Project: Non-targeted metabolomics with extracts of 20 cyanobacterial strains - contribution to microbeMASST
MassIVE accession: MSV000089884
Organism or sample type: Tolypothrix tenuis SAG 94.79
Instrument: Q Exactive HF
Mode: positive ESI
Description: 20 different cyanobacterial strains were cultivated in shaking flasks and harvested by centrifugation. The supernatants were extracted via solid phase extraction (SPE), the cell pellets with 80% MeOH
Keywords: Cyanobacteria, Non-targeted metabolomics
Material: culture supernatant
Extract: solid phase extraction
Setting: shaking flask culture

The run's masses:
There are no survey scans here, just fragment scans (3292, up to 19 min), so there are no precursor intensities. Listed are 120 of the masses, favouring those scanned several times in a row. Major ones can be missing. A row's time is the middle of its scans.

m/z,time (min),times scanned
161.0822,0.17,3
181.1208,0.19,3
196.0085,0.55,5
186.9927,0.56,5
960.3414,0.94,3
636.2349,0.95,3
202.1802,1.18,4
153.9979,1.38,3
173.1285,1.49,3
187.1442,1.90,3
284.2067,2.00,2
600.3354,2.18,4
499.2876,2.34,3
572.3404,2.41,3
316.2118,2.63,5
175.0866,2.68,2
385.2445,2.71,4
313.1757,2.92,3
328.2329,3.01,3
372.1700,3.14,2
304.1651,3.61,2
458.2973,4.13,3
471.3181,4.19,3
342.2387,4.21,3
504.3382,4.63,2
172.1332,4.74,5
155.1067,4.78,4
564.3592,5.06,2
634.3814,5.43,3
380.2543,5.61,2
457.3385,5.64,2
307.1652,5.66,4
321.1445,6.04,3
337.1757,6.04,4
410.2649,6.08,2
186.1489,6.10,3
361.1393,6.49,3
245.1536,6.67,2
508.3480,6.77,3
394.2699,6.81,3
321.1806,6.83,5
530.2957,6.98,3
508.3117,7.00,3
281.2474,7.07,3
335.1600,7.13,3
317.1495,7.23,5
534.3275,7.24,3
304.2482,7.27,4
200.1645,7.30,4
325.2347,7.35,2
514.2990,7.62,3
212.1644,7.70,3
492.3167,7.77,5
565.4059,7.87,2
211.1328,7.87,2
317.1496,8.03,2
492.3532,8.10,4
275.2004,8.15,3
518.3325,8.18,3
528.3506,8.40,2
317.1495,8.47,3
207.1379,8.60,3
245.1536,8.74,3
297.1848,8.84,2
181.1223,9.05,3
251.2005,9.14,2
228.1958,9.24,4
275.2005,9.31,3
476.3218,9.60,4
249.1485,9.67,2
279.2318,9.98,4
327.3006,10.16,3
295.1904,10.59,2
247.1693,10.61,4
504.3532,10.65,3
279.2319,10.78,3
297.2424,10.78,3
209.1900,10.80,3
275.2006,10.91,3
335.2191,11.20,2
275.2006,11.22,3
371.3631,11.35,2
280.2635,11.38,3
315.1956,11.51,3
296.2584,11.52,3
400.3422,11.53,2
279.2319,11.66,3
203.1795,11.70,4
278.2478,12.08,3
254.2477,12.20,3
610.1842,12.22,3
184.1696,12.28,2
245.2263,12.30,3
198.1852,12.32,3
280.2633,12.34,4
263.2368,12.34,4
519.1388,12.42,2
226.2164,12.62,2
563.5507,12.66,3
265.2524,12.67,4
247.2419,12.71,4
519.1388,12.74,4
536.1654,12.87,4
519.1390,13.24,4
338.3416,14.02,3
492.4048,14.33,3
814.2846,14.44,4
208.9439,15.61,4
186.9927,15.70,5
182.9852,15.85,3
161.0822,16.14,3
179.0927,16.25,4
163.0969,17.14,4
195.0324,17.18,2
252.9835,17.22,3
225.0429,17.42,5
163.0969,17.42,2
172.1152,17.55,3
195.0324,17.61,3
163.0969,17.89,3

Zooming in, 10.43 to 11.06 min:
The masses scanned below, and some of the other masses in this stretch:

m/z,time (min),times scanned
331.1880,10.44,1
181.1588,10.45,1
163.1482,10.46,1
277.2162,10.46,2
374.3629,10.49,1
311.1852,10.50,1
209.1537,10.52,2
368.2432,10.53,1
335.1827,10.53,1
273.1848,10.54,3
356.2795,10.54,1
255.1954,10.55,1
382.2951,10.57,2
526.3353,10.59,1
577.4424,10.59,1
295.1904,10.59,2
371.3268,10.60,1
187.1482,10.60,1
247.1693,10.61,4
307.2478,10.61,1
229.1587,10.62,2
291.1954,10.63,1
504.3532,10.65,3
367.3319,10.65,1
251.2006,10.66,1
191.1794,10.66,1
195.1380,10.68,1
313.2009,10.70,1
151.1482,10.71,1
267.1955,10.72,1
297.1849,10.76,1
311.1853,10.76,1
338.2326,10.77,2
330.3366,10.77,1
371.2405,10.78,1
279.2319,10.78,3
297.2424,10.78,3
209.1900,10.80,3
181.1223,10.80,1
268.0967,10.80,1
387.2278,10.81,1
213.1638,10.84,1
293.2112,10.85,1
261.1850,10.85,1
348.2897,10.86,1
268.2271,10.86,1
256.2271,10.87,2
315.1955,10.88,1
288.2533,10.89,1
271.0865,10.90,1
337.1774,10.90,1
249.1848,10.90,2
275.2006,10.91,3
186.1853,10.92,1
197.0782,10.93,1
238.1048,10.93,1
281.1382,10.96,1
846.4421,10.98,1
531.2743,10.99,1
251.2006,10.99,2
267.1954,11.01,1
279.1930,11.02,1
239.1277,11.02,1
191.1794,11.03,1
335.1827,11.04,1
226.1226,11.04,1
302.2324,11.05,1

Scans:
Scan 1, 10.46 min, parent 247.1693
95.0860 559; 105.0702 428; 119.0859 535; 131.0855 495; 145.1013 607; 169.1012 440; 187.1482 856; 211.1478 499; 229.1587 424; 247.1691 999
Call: Ion formula C16H23O2+; adduct and structure open. Confidence 1.00.
Peaks: 247.1691 C16H23O2+ precursor; 229.1587 C16H21O+ loss of H2O; 211.1478 C16H19+ loss of 2 H2O; 187.1482 C14H19+ loss of C2H4O2; 169.1012 C13H13+; 145.1013 C11H13+ loss of C5H10O2; 131.0855 C10H11+ loss of C6H12O2; 119.0859 C9H11+ loss of C7H12O2; 105.0702 C8H9+ loss of C8H14O2; 95.0860 C7H11+ loss of C9H12O2

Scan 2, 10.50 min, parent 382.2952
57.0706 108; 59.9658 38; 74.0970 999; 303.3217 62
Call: Ion formula C22H40NO4+; adduct and structure open. Confidence 0.97.
Peaks: 74.0970 C4H12N+; 57.0706 C4H9+

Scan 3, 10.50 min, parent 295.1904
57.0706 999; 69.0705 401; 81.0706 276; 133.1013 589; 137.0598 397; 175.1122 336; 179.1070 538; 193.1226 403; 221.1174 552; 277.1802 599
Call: Ion formula C17H27O4+; adduct and structure open. Confidence 0.99.
Peaks: 277.1802 C17H25O3+ loss of H2O; 221.1174 C13H17O3+ loss of C4H10O; 193.1226 C12H17O2+ loss of C5H10O2; 179.1070 C11H15O2+ loss of C6H12O2; 175.1122 C12H15O+ loss of C5H12O3; 137.0598 C8H9O2+ loss of C9H18O2; 133.1013 C10H13+ loss of C7H14O4; 81.0706 C6H9+; 69.0705 C5H9+; 57.0706 C4H9+

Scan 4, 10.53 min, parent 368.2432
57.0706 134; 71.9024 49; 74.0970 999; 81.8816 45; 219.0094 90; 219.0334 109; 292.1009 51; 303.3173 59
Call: Small ions: 74.0970 C4H12N+. Ranked ion formulas (unconfirmed): C20H34NO5+, score 0.28. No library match.

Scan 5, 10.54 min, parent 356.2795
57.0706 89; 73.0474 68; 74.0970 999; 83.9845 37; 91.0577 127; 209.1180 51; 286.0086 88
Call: Ion formula probably C20H38NO4+. Confidence 0.76.
Peaks: 74.0970 C4H12N+; 57.0706 C4H9+

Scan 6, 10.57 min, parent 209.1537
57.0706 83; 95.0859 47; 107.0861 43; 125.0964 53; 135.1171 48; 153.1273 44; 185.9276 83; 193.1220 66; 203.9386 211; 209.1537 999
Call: Ion formula C13H21O2+; adduct and structure open. Confidence 0.93.
Peaks: 209.1537 C13H21O2+ precursor; 193.1220 C12H17O2+ loss of CH4; 153.1273 C10H17O+ loss of C3H4O; 135.1171 C10H15+ loss of C3H6O2; 125.0964 C8H13O+ loss of C5H8O; 107.0861 C8H11+ loss of C5H10O2; 95.0859 C7H11+ loss of C6H10O2; 57.0706 C4H9+ loss of C9H12O2

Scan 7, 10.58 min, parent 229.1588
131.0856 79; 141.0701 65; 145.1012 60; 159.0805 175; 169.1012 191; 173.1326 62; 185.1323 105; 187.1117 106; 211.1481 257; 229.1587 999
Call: Ion formula C16H21O+; adduct and structure open. Confidence 1.00.
Peaks: 229.1587 C16H21O+ precursor; 211.1481 C16H19+ loss of H2O; 187.1117 C13H15O+ loss of C3H6; 185.1323 C14H17+ loss of C2H4O; 173.1326 C13H17+ loss of C3H4O; 169.1012 C13H13+ loss of C3H8O; 159.0805 C11H11O+ loss of C5H10; 145.1012 C11H13+ loss of C5H8O; 141.0701 C11H9+ loss of C5H12O; 131.0856 C10H11+ loss of C6H10O

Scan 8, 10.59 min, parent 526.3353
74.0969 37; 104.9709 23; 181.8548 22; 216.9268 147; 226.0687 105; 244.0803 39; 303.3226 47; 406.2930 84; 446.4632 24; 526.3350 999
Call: Ion C26H49NNaO8+, likely [M+Na]+ of C26H49NO8; structure open. Another ion of the same compound would help confirm this. Confidence 0.74.
Peaks: 526.3350 C26H49NNaO8+ precursor; 406.2930 C22H41NNaO4+ loss of C4H8O4; 244.0803 C8H15NNaO6+; 226.0687 C8H13NNaO5+; 74.0969 C4H12N+

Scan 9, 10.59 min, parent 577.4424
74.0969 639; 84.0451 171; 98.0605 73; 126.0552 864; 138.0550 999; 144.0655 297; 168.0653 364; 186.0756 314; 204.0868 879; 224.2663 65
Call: Small ions: 144.0655 C6H10NO3+, 138.0550 C7H8NO2+, 126.0552 C6H8NO2+, 98.0605 C5H8NO+, 84.0451 C4H6NO+, 74.0969 C4H12N+. Possible markers: 84.0451 (glutamate or glutamine fragment). No formula scored well. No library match.

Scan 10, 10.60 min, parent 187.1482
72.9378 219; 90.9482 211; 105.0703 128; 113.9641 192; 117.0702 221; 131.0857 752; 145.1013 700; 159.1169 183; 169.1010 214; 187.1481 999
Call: Ion formula C14H19+; adduct and structure open. Confidence 0.99.
Peaks: 187.1481 C14H19+ precursor; 159.1169 C12H15+ loss of C2H4; 145.1013 C11H13+ loss of C3H6; 131.0857 C10H11+ loss of C4H8; 117.0702 C9H9+ loss of C5H10; 105.0703 C8H9+ loss of C6H10

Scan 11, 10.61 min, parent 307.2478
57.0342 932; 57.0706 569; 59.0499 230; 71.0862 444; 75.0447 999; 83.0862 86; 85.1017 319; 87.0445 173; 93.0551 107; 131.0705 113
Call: Ion C16H35O5+, likely [M+H]+ of C16H34O5; structure open. Confidence 0.99. Likely class: Glycerolipids.
Peaks: 131.0705 C6H11O3+; 93.0551 C3H9O3+; 87.0445 C4H7O2+; 85.1017 C6H13+; 83.0862 C6H11+; 75.0447 C3H7O2+; 71.0862 C5H11+; 59.0499 C3H7O+; 57.0706 C4H9+; 57.0342 C3H5O+
Ranked candidates for C16H34O5 [M+H]+: 3-(3-decoxy-2-hydroxypropoxy)propane-1,2-diol, CCCCCCCCCCOCC(O)COCC(O)CO, p=44%; 3-[2-hydroxy-3-(2-propylheptoxy)propoxy]propane-1,2-diol, CCCCCC(CCC)COCC(O)COCC(O)CO, p=4%; CCCCCCCCCCOC(CO)COCC(O)CO (in silico), p=3%; something else, p=49%

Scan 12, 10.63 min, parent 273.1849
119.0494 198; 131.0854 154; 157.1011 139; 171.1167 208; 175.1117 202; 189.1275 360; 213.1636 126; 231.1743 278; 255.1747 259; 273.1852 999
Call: Ion formula C18H25O2+; adduct and structure open. Confidence 0.99.
Peaks: 273.1852 C18H25O2+ precursor; 255.1747 C18H23O+ loss of H2O; 231.1743 C16H23O+ loss of C2H2O; 213.1636 C16H21+ loss of C2H4O2; 189.1275 C13H17O+ loss of C5H8O; 175.1117 C12H15O+ loss of C6H10O; 171.1167 C13H15+ loss of C5H10O2; 157.1011 C12H13+ loss of C6H12O2; 131.0854 C10H11+ loss of C8H14O2; 119.0494 C8H7O+ loss of C10H18O

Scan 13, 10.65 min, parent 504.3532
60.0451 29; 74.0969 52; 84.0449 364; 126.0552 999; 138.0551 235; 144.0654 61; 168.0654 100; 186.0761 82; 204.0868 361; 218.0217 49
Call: Comes out with scan 8, and the two masses fit one molecule, C26H49NO8, as [M+Na]+ there and [M+H]+ here. The ion is then C26H50NO8+.
Peaks: 204.0868 C8H14NO5+; 186.0761 C8H12NO4+; 168.0654 C8H10NO3+; 144.0654 C6H10NO3+; 138.0551 C7H8NO2+; 126.0552 C6H8NO2+; 84.0449 C4H6NO+; 74.0969 C4H12N+

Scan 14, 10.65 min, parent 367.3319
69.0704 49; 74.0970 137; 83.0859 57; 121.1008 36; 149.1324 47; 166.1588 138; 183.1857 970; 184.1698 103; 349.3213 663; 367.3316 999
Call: [M+H]+ of C22H42N2O2, probably 1,13-diazacyclotetracosane-2,14-dione, O=C1CCCCCCCCCCNC(=O)CCCCCCCCCCN1. Confidence 0.76.
Peaks: 367.3316 C22H43N2O2+ precursor; 349.3213 C22H41N2O+ loss of H2O; 184.1698 C11H22NO+ loss of C11H21NO; 183.1857 C11H23N2+ loss of C11H20O2; 166.1588 C11H20N+; 149.1324 C11H17+; 83.0859 C6H11+; 74.0970 C4H12N+; 69.0704 C5H9+
Ranked candidates for C22H42N2O2 [M+H]+: 1,13-diazacyclotetracosane-2,14-dione, O=C1CCCCCCCCCCNC(=O)CCCCCCCCCCN1, p=76%; something else, p=24%

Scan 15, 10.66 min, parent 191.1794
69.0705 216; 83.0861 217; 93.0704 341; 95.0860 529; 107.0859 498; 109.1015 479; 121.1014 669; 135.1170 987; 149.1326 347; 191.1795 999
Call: Ion formula C14H23+; adduct and structure open. Confidence 1.00.
Peaks: 191.1795 C14H23+ precursor; 149.1326 C11H17+ loss of C3H6; 135.1170 C10H15+ loss of C4H8; 121.1014 C9H13+ loss of C5H10; 109.1015 C8H13+ loss of C6H10; 107.0859 C8H11+ loss of C6H12; 95.0860 C7H11+ loss of C7H12; 93.0704 C7H9+ loss of C7H14; 83.0861 C6H11+ loss of C8H12; 69.0705 C5H9+ loss of C9H14

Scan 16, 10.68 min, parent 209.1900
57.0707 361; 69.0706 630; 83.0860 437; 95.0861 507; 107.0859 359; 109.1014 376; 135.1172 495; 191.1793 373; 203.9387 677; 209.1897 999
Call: Ion formula C14H25O+; adduct and structure open. Confidence 1.00.
Peaks: 209.1897 C14H25O+ precursor; 191.1793 C14H23+ loss of H2O; 135.1172 C10H15+ loss of C4H10O; 109.1014 C8H13+ loss of C6H12O; 107.0859 C8H11+ loss of C6H14O; 95.0861 C7H11+ loss of C7H14O; 83.0860 C6H11+ loss of C8H14O; 69.0706 C5H9+ loss of C9H16O; 57.0707 C4H9+ loss of C10H16O

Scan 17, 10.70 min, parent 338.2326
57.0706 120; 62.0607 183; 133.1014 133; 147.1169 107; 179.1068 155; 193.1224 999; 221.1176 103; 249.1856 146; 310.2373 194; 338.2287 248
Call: Ion formula C19H32NO4+; adduct and structure open. Confidence 0.99.
Peaks: 249.1856 C16H25O2+ loss of C3H7NO2; 221.1176 C13H17O3+ loss of C6H15NO; 193.1224 C12H17O2+ loss of C7H15NO2; 179.1068 C11H15O2+ loss of C8H17NO2; 147.1169 C11H15+ loss of C8H17NO4; 133.1014 C10H13+; 62.0607 C2H8NO+; 57.0706 C4H9+

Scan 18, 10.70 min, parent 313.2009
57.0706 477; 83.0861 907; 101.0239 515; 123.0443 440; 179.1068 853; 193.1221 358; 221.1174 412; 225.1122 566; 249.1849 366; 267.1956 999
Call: Ion formula C17H29O5+; adduct and structure open. Confidence 0.99.
Peaks: 267.1956 C16H27O3+ loss of CH2O2; 249.1849 C16H25O2+ loss of CH2O2 + H2O; 225.1122 C12H17O4+ loss of C5H12O; 193.1221 C12H17O2+ loss of C5H12O3; 179.1068 C11H15O2+ loss of C6H14O3; 123.0443 C7H7O2+ loss of C10H22O3; 101.0239 C4H5O3+; 83.0861 C6H11+; 57.0706 C4H9+

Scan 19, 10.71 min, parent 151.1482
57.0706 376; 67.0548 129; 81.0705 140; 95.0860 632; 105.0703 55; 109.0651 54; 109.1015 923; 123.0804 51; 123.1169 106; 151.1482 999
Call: Ion formula C11H19+; adduct and structure open. Confidence 1.00.
Peaks: 151.1482 C11H19+ precursor; 123.1169 C9H15+ loss of C2H4; 109.1015 C8H13+ loss of C3H6; 95.0860 C7H11+ loss of C4H8; 81.0705 C6H9+ loss of C5H10; 67.0548 C5H7+ loss of C6H12; 57.0706 C4H9+ loss of C7H10

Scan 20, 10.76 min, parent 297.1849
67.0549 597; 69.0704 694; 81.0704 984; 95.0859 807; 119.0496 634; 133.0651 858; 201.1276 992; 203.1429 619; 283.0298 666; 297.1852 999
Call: Ion formula C20H25O2+; adduct and structure open. Confidence 1.00.
Peaks: 297.1852 C20H25O2+ precursor; 203.1429 C14H19O+ loss of C6H6O; 201.1276 C14H17O+ loss of C6H8O; 133.0651 C9H9O+ loss of C11H16O; 119.0496 C8H7O+ loss of C12H18O; 95.0859 C7H11+; 81.0704 C6H9+; 69.0704 C5H9+; 67.0549 C5H7+

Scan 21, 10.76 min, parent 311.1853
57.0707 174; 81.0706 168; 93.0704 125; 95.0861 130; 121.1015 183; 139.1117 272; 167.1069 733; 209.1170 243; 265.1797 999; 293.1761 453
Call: Ion C17H27O5+, likely [M+H]+ of C17H26O5; structure open. Confidence 0.82.
Peaks: 293.1761 C17H25O4+ loss of H2O; 265.1797 C16H25O3+ loss of CH2O2; 209.1170 C12H17O3+ loss of C5H10O2; 167.1069 C10H15O2+ loss of C7H12O3; 139.1117 C9H15O+ loss of C8H12O4; 121.1015 C9H13+ loss of C8H14O5; 95.0861 C7H11+; 93.0704 C7H9+; 81.0706 C6H9+; 57.0707 C4H9+

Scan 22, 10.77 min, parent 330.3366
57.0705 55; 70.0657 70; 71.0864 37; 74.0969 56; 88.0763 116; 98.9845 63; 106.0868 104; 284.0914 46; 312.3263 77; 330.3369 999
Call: Ion formula C20H44NO2+; adduct and structure open. Confidence 1.00. Likely class: Fatty Acyls.
Peaks: 330.3369 C20H44NO2+ precursor; 312.3263 C20H42NO+ loss of H2O; 71.0864 C5H11+; 57.0705 C4H9+

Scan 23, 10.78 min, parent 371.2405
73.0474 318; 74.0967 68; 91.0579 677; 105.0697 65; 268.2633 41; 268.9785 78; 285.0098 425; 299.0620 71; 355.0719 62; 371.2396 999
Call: Reads as siloxane background ion. Confidence 0.95.

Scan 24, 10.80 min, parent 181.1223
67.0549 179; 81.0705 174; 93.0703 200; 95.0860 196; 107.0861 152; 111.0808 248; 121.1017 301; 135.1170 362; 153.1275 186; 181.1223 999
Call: Ion formula C11H17O2+; adduct and structure open. Confidence 1.00.
Peaks: 181.1223 C11H17O2+ precursor; 153.1275 C10H17O+ loss of CO; 135.1170 C10H15+ loss of CH2O2; 121.1017 C9H13+ loss of C2H4O2; 111.0808 C7H11O+ loss of C4H6O; 107.0861 C8H11+ loss of C3H6O2; 95.0860 C7H11+ loss of C4H6O2; 93.0703 C7H9+ loss of C4H8O2; 81.0705 C6H9+ loss of C5H8O2; 67.0549 C5H7+ loss of C6H10O2

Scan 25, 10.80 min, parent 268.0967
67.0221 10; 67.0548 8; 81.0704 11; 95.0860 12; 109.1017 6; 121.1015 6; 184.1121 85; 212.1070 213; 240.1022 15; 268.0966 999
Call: Ion formula C16H14NO3+; adduct and structure open. Confidence 0.99.
Peaks: 268.0966 C16H14NO3+ precursor; 240.1022 C15H14NO2+ loss of CO; 212.1070 C14H14NO+ loss of C2O2; 184.1121 C13H14N+ loss of C3O3; 81.0704 C6H9+ loss of C10H5NO3

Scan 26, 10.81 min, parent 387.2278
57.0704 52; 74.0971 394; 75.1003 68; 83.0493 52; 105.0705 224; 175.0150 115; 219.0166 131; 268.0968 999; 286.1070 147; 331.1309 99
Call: Ion formula probably C22H31N2O4+.

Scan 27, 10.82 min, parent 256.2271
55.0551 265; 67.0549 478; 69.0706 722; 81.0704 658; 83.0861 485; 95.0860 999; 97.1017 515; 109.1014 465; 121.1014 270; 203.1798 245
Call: Ion C15H30NO2+, likely [M+NH4]+ of C15H26O2; structure open. Confidence 0.89.
Peaks: 203.1798 C15H23+ loss of 2 H2O + NH3; 121.1014 C9H13+; 109.1014 C8H13+ loss of C7H17NO2; 97.1017 C7H13+ loss of C8H17NO2; 95.0860 C7H11+ loss of C8H19NO2; 83.0861 C6H11+ loss of C9H19NO2; 81.0704 C6H9+ loss of C9H21NO2; 69.0706 C5H9+ loss of C10H21NO2; 67.0549 C5H7+ loss of C10H23NO2; 55.0551 C4H7+

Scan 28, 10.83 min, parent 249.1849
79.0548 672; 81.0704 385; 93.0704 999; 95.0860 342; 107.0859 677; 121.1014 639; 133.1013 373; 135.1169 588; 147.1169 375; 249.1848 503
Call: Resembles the [M+H-H2O]+ spectrum of FA 18:3;O (m/z 277.2162); the precursor differs by -C2H4. That gives C16H25O2+.
Peaks: 249.1848 C16H25O2+ precursor; 147.1169 C11H15+ loss of C5H10O2; 135.1169 C10H15+ loss of C6H10O2; 133.1013 C10H13+ loss of C6H12O2; 121.1014 C9H13+ loss of C7H12O2; 107.0859 C8H11+ loss of C8H14O2; 95.0860 C7H11+ loss of C9H14O2; 93.0704 C7H9+ loss of C9H16O2; 81.0704 C6H9+ loss of C10H16O2; 79.0548 C6H7+ loss of C10H18O2

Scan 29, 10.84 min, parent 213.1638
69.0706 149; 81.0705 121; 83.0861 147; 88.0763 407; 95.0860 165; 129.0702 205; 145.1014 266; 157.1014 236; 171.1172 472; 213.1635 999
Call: Ion formula C16H21+; adduct and structure open. Confidence 0.99.
Peaks: 213.1635 C16H21+ precursor; 171.1172 C13H15+ loss of C3H6; 157.1014 C12H13+ loss of C4H8; 145.1014 C11H13+ loss of C5H8; 129.0702 C10H9+ loss of C6H12; 95.0860 C7H11+ loss of C9H10; 83.0861 C6H11+ loss of C10H10; 81.0705 C6H9+ loss of C10H12; 69.0706 C5H9+ loss of C11H12
Ranked candidates for C16H22O [M+H-H2O]+: 1,1,4a-trimethyl-3,4,9,9a-tetrahydro-2H-fluoren-9-ol, CC1(C)CCCC2(C)c3ccccc3C(O)C12, p=12%; 1,4a-dimethyl-2,3,4,9,10,10a-hexahydrophenanthren-1-ol, CC1(O)CCCC2(C)c3ccccc3CCC12, p=6%; something else, p=82%

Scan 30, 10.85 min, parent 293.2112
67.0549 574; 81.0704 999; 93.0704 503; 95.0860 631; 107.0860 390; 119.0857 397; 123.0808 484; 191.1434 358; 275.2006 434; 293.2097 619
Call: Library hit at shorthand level: FA 18:2;O3 | C18H32O5 | [M+H-2H2O]+. The places of the oxygens and of any double bond are not determined. Compound class: fatty acid.
Peaks: 293.2097 C18H29O3+ precursor; 275.2006 C18H27O2+ loss of H2O; 123.0808 C8H11O+ loss of C10H18O2; 119.0857 C9H11+ loss of C9H18O3; 107.0860 C8H11+ loss of C10H18O3; 95.0860 C7H11+ loss of C11H18O3; 93.0704 C7H9+; 81.0704 C6H9+; 67.0549 C5H7+

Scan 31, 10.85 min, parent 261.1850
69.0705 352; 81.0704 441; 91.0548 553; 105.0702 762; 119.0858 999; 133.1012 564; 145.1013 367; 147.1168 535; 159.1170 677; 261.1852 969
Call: Ion formula C17H25O2+; adduct and structure open. Confidence 0.99.
Peaks: 261.1852 C17H25O2+ precursor; 159.1170 C12H15+ loss of C5H10O2; 147.1168 C11H15+ loss of C6H10O2; 145.1013 C11H13+ loss of C6H12O2; 133.1012 C10H13+ loss of C7H12O2; 119.0858 C9H11+ loss of C8H14O2; 105.0702 C8H9+ loss of C9H16O2; 91.0548 C7H7+ loss of C10H18O2; 81.0704 C6H9+ loss of C11H16O2; 69.0705 C5H9+ loss of C12H16O2

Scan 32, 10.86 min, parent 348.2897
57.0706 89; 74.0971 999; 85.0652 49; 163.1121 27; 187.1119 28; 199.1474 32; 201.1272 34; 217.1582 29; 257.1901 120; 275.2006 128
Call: Ion formula C22H38NO2+; adduct and structure open. Confidence 0.99.
Peaks: 275.2006 C18H27O2+ loss of C4H11N; 85.0652 C5H9O+; 74.0971 C4H12N+; 57.0706 C4H9+

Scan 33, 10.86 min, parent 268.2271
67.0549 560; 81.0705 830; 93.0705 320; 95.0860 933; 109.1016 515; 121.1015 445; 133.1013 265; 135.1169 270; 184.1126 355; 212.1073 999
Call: Ion formula probably C16H30NO2+. Confidence 0.80.
Peaks: 135.1169 C10H15+ loss of C6H15NO2; 133.1013 C10H13+; 121.1015 C9H13+ loss of C7H17NO2; 109.1016 C8H13+ loss of C8H17NO2; 95.0860 C7H11+ loss of C9H19NO2; 93.0705 C7H9+ loss of C9H21NO2; 81.0705 C6H9+ loss of C10H21NO2; 67.0549 C5H7+

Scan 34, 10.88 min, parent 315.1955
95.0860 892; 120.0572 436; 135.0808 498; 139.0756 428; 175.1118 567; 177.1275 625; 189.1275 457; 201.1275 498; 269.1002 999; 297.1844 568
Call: Ion formula C20H27O3+; adduct and structure open. Confidence 1.00.
Peaks: 201.1275 C14H17O+ loss of C6H10O2; 189.1275 C13H17O+ loss of C7H10O2; 177.1275 C12H17O+ loss of C8H10O2; 175.1118 C12H15O+ loss of C8H12O2; 139.0756 C8H11O2+ loss of C12H16O; 135.0808 C9H11O+ loss of C11H16O2; 120.0572 C8H8O+•; 95.0860 C7H11+

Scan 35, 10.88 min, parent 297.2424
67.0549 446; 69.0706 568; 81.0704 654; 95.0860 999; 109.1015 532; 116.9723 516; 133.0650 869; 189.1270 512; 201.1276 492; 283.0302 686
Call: Ion formula C18H33O3+; adduct and structure open. Confidence 1.00.
Peaks: 133.0650 C9H9O+; 109.1015 C8H13+ loss of C10H20O3; 95.0860 C7H11+; 81.0704 C6H9+; 69.0706 C5H9+; 67.0549 C5H7+

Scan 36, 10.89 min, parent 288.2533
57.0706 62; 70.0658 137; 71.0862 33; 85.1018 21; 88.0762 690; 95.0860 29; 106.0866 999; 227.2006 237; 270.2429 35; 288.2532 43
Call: [M+H]+, C16H33NO3, CCCCCCCCCCCC(=O)N(CCO)CCO, Lauryl diethanolamide [level 2] Chain isomers are possible.
Peaks: 288.2532 C16H34NO3+ precursor; 270.2429 C16H32NO2+ loss of H2O; 227.2006 C14H27O2+ loss of C2H7NO; 106.0866 C4H12NO2+ loss of C12H22O; 95.0860 C7H11+; 88.0762 C4H10NO+; 85.1018 C6H13+; 71.0862 C5H11+; 70.0658 C4H8N+; 57.0706 C4H9+

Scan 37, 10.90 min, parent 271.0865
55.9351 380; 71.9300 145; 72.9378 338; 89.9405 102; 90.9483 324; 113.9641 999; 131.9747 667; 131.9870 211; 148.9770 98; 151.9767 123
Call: Reads as iron adduct ion (FeC11H21NO3+). Confidence 0.87.

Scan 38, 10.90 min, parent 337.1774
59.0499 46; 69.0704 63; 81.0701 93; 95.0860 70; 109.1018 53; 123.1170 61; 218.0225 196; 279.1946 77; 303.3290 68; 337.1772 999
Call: Ion formula C20H26NaO3+; adduct and structure open. Another ion of the same compound would help confirm this. Confidence 0.98.
Peaks: 337.1772 C20H26NaO3+ precursor; 123.1170 C9H15+; 109.1018 C8H13+; 95.0860 C7H11+; 81.0701 C6H9+; 69.0704 C5H9+; 59.0499 C3H7O+

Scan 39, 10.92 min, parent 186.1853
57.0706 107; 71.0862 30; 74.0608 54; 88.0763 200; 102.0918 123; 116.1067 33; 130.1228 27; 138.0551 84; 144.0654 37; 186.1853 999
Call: Likely undecanamide, CCCCCCCCCCC(N)=O or a close isomer (C11H23NO, [M+H]+). Confidence 0.70.
Peaks: 186.1853 C11H24NO+ precursor; 130.1228 C7H16NO+ loss of C4H8; 116.1067 C6H14NO+ loss of C5H10; 102.0918 C5H12NO+ loss of C6H12; 88.0763 C4H10NO+ loss of C7H14; 74.0608 C3H8NO+ loss of C8H16; 71.0862 C5H11+ loss of C6H13NO; 57.0706 C4H9+ loss of C7H15NO

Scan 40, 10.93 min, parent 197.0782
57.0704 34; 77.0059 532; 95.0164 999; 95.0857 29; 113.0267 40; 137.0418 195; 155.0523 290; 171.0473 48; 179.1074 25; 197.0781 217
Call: Ion formula probably C8H14NaO4+. The call may need more than this one scan. Much of the strong signal is not assigned to this ion.

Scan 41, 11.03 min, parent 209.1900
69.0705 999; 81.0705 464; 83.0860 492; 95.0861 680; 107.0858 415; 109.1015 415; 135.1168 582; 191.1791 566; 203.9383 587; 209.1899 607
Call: Ion C14H25O+, likely [M+H-H2O]+ of C14H26O2; structure open. Confidence 0.88. Likely class: Fatty Acyls.
Peaks: 209.1899 C14H25O+ precursor; 191.1791 C14H23+ loss of H2O; 135.1168 C10H15+ loss of C4H10O; 109.1015 C8H13+ loss of C6H12O; 107.0858 C8H11+ loss of C6H14O; 95.0861 C7H11+ loss of C7H14O; 83.0860 C6H11+ loss of C8H14O; 81.0705 C6H9+ loss of C8H16O; 69.0705 C5H9+ loss of C9H16O

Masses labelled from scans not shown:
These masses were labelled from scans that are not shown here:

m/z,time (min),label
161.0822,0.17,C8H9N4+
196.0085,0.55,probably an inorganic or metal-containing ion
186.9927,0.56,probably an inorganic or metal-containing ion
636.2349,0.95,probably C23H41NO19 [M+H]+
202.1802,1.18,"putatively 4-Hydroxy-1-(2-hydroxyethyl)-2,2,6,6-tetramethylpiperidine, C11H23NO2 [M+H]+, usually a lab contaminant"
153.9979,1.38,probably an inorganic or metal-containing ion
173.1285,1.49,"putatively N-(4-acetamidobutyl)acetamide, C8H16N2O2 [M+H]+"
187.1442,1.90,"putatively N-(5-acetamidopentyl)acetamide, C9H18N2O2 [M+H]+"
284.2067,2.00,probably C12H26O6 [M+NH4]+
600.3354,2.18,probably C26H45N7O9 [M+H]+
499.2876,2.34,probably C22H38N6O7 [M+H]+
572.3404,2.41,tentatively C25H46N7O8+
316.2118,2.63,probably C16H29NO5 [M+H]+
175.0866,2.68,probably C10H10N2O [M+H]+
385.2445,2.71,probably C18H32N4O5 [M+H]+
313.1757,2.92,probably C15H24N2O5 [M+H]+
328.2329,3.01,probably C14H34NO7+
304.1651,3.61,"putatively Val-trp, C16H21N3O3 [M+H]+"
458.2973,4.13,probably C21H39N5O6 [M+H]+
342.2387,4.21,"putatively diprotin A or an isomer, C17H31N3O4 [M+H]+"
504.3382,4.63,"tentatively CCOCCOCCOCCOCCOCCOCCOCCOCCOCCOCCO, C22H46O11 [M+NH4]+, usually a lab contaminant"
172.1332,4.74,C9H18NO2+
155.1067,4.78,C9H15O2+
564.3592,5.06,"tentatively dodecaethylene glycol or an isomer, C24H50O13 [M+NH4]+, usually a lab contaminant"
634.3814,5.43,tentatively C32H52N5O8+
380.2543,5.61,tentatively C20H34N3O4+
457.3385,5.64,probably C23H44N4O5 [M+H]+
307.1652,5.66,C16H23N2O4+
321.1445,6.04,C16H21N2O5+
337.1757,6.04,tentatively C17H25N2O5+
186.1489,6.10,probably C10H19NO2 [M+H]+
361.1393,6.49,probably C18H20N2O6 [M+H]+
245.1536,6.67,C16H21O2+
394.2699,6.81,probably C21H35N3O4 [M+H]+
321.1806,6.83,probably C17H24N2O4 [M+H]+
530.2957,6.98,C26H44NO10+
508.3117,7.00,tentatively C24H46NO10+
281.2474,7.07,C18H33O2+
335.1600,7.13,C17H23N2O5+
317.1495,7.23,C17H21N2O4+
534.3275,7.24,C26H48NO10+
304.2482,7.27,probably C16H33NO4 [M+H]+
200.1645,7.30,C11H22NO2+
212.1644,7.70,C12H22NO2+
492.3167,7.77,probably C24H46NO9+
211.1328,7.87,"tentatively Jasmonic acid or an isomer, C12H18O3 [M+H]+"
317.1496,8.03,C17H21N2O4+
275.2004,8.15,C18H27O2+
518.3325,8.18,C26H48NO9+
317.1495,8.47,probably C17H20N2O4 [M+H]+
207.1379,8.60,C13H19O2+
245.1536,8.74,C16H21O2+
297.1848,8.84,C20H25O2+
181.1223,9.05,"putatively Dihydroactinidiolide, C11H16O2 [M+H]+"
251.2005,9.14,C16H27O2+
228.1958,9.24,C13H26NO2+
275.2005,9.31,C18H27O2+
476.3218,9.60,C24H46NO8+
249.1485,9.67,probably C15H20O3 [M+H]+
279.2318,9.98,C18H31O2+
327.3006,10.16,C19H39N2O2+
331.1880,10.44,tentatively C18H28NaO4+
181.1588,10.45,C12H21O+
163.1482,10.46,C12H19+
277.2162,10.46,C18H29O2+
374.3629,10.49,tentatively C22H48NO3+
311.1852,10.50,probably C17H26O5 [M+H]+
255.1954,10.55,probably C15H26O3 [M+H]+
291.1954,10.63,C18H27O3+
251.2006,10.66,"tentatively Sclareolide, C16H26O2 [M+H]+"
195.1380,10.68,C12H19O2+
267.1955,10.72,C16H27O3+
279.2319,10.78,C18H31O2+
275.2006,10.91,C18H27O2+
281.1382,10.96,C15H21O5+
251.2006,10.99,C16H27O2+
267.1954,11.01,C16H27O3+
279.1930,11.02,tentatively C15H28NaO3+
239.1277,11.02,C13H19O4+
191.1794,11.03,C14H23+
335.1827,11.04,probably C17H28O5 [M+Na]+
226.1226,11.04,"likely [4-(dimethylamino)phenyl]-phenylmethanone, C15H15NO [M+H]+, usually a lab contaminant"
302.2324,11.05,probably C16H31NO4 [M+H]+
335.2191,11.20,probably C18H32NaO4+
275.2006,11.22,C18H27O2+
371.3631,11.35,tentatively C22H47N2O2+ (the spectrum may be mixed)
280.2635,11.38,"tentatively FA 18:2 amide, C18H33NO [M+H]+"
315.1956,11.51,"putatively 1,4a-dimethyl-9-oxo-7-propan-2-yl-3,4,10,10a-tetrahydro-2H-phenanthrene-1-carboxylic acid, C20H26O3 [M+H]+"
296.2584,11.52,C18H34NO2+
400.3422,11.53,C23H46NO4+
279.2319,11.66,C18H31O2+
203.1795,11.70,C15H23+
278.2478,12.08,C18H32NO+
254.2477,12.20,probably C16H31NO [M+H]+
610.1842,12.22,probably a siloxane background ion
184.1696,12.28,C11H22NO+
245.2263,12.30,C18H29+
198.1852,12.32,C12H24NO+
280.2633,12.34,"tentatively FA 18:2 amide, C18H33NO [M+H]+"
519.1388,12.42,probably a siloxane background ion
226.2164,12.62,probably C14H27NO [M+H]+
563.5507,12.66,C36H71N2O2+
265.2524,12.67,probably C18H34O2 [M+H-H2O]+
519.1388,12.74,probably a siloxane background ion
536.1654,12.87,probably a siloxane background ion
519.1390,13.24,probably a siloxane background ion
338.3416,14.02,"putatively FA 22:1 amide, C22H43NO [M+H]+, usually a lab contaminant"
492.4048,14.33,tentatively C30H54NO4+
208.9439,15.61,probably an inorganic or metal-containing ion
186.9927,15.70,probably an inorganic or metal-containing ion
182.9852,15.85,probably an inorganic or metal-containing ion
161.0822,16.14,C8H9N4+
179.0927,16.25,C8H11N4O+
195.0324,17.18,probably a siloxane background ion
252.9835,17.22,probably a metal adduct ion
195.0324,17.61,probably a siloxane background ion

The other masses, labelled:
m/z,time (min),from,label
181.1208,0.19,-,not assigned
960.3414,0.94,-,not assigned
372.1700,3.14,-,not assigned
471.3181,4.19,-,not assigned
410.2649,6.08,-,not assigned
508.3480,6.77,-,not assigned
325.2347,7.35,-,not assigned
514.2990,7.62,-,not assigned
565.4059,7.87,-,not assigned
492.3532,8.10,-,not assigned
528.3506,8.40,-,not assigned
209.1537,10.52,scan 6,C13H21O2+
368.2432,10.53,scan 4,not assigned
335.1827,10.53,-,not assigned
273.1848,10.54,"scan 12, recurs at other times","C18H25O2+ (perhaps background, or a peak's tail)"
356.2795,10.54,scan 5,tentatively C20H38NO4+
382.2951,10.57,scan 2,C22H40NO4+
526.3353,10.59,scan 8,probably C26H49NO8 [M+Na]+
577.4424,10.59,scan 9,not assigned
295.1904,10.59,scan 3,C17H27O4+
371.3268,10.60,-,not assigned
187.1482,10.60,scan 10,C14H19+
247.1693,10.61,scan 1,C16H23O2+
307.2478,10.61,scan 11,probably C16H34O5 [M+H]+
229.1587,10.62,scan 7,C16H21O+
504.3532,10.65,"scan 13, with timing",probably [M+H]+ of the molecule that gives 526.3353 (C26H49NO8)
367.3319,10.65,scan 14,"likely 1,13-diazacyclotetracosane-2,14-dione, C22H42N2O2 [M+H]+, usually a lab contaminant"
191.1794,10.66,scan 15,C14H23+
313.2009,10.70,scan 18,C17H29O5+
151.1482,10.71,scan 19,C11H19+
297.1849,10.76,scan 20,C20H25O2+
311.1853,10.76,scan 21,probably C17H26O5 [M+H]+
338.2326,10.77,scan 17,C19H32NO4+
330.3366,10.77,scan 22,C20H44NO2+
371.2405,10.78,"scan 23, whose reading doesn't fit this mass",not assigned
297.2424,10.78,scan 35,C18H33O3+
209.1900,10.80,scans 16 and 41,probably C14H26O2 [M+H-H2O]+
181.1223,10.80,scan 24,C11H17O2+
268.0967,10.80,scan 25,C16H14NO3+
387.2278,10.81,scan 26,tentatively C22H31N2O4+
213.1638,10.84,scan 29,C16H21+
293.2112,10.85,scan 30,"putatively FA 18:2;O3, C18H32O5 [M+H-2H2O]+"
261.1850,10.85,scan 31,C17H25O2+
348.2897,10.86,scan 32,C22H38NO2+
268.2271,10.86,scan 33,tentatively C16H30NO2+
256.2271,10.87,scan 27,probably C15H26O2 [M+NH4]+
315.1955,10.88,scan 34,C20H27O3+
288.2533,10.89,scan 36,"putatively Lauryl diethanolamide or an isomer, C16H33NO3 [M+H]+, usually a lab contaminant"
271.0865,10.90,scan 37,probably an iron adduct ion
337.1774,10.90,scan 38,probably C20H26NaO3+
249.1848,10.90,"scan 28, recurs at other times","C16H25O2+ (perhaps background, or a peak's tail)"
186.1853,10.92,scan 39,"likely undecanamide or an isomer, C11H23NO [M+H]+"
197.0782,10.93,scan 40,tentatively C8H14NaO4+ (the spectrum may be mixed)
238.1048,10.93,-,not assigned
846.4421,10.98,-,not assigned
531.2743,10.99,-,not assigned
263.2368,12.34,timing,probably [M+H-NH3]+ of the molecule that gives 280.2633 (tentatively FA 18:2 amide)
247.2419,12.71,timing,probably [M+H-2H2O]+ of the molecule that gives 265.2524 (C18H34O2)
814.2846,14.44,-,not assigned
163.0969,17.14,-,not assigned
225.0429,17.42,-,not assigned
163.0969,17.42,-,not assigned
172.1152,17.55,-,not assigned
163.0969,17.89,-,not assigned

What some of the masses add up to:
- At 10.59 min, 2 masses probably come from one molecule, C26H49NO8: 526.3353 [M+Na]+ and 504.3532 [M+H]+.
- At 12.34 min, 2 masses probably come from one molecule, tentatively FA 18:2 amide (C18H33NO): 280.2633 [M+H]+ and 263.2368 [M+H-NH3]+.
- At 12.67 min, 2 masses probably come from one molecule, C18H34O2: 265.2524 [M+H-H2O]+ and 247.2419 [M+H-2H2O]+.